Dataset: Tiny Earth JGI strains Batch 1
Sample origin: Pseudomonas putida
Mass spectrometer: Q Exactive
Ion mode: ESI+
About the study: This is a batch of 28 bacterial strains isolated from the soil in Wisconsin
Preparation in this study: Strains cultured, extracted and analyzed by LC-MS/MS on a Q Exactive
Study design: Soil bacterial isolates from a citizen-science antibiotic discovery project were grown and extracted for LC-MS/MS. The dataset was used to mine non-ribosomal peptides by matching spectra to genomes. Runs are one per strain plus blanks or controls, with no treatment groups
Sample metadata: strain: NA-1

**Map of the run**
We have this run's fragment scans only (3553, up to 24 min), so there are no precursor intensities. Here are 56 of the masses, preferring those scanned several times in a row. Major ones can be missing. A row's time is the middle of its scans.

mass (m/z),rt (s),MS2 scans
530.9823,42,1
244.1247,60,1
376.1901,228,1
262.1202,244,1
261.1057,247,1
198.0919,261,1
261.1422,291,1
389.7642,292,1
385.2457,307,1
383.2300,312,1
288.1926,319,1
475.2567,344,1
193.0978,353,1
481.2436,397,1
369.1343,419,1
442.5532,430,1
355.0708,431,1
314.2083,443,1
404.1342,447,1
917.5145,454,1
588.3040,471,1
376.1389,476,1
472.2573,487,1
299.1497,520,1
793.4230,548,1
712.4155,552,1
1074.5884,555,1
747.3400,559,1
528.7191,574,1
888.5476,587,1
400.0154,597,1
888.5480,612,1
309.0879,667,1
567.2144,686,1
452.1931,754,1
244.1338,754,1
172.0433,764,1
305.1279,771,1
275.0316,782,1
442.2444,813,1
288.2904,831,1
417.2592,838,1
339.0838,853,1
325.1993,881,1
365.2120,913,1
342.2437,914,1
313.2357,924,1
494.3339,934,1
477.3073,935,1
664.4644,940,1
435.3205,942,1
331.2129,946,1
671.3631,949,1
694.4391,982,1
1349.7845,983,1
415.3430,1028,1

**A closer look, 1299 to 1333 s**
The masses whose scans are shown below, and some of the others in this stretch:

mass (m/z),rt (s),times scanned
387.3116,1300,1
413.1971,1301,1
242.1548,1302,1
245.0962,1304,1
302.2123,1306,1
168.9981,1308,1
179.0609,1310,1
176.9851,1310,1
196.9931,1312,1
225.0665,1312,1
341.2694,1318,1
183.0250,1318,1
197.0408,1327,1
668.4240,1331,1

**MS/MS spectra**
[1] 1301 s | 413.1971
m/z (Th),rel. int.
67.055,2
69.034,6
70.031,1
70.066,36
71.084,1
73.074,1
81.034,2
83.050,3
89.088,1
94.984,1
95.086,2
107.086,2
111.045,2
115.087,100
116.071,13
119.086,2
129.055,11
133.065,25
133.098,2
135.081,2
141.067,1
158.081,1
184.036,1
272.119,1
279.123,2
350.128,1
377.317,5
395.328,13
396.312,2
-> By mass alone: 129.055 C6H9O3+, 116.071 C5H10NO2+, 115.087 C5H11N2O+.

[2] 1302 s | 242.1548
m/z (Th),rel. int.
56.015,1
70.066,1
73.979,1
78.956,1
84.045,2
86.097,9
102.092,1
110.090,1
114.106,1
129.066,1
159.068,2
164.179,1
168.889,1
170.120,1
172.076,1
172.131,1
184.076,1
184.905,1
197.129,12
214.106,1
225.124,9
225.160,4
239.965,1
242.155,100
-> Assigned ions: 184.076 C12H10NO+, 86.097 C5H12N+, 84.045 C4H6NO+, 70.066 C4H8N+. Best ion formula, uncertain: C16H20NO+.

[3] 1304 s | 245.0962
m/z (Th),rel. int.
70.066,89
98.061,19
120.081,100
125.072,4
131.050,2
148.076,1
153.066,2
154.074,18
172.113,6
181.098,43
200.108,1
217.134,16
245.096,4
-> Assigned ions: 120.081 C8H10N+, 70.066 C4H8N+. C10H17N2O3S+; most likely C10H16N2O3S as [M+H]+. No structure assigned. Class: Carboxylic acids and derivatives.
Chance of each structure for C10H16N2O3S [M+H]+:
  Cyclo(L-Pro-OMet), C[S+]([O-])CCC1NC(=O)C2CCCN2C1=O 0.33
  not listed 0.67

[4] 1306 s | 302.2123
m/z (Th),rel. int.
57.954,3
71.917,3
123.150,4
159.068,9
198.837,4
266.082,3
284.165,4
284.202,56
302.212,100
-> Composition C19H28NO2+; not identified further.
Chance of each structure for C19H27NO2 [M+H]+:
  2-(10-hydroxydecyl)-1H-quinolin-4-one, O=c1cc(CCCCCCCCCCO)[nH]c2ccccc12 0.12
  not listed 0.88

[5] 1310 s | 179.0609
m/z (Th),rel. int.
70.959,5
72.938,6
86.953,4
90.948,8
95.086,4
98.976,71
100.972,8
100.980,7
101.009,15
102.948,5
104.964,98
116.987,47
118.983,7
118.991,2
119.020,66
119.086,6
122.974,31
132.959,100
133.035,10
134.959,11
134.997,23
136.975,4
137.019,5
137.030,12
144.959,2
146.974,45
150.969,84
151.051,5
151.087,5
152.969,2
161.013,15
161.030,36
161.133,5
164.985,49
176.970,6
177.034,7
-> Composition C12H7N2+; not identified further. May be an in-source fragment. Some main peaks are unassigned, so the spectrum may be mixed.

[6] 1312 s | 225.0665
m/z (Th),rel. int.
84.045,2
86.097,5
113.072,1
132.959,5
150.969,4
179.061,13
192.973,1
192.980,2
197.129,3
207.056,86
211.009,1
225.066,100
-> Peaks explained: 207.056 C13H7N2O+, 179.061 C12H7N2+. phenazine-1-carboxylic acid, O=C(O)c1cccc2nc3ccccc3nc12 or a close isomer (C13H8N2O2, [M+H]+). Class: Diazanaphthalenes.
Chance of each structure for C13H8N2O2 [M+H]+:
  phenazine-1-carboxylic acid, O=C(O)c1cccc2nc3ccccc3nc12 0.49
  not listed 0.51

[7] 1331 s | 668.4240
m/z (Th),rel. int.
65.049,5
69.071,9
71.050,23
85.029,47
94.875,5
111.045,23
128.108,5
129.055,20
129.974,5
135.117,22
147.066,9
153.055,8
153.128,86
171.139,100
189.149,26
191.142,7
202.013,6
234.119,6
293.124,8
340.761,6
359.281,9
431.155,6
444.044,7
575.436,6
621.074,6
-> Fragments: 189.149 C10H21O3+, 171.139 C10H19O2+, 153.128 C10H17O+, 85.029 C4H5O2+. Tentatively Rha-Rha-C10-C10, CCCCCCCC(CC(=O)O)OC(=O)CC(CCCCCCC)OC1OC(C)C(O)C(O)C1OC1OC(C)C(O)C(O)C1O or a related isomer (C32H58O13, [M+NH4]+).
Chance of each structure for C32H58O13 [M+NH4]+:
  Rha-Rha-C10-C10, CCCCCCCC(CC(=O)O)OC(=O)CC(CCCCCCC)OC1OC(C)C(O)C(O)C1OC1OC(C)C(O)C(O)C1O 0.26
  CCCCCCCC(CC(=O)O)OC(=O)CC(CCCCCCC)OC1OC(C)C(O)C(OC2OC(C)C(O)C(O)C2O)C1O 0.15
  not listed 0.59

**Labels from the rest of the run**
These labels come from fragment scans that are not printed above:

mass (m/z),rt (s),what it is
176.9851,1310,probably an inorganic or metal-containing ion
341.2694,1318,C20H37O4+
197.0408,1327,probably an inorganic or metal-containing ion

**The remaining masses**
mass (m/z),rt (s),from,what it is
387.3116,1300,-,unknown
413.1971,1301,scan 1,unknown
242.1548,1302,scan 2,tentatively C16H20NO+
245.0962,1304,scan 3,probably C10H16N2O3S [M+H]+
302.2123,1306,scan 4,C19H28NO2+
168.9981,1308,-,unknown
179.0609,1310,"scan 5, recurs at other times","probably C12H7N2+ (the spectrum may be mixed) (perhaps background, or a peak's tail)"
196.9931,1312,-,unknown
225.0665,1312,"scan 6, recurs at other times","phenazine-1-carboxylic acid or an isomer, C13H8N2O2 [M+H]+ (perhaps background, or a peak's tail)"
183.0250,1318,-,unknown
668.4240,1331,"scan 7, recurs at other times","tentatively Rha-Rha-C10-C10 or an isomer, C32H58O13 [M+NH4]+ (perhaps background, or a peak's tail)"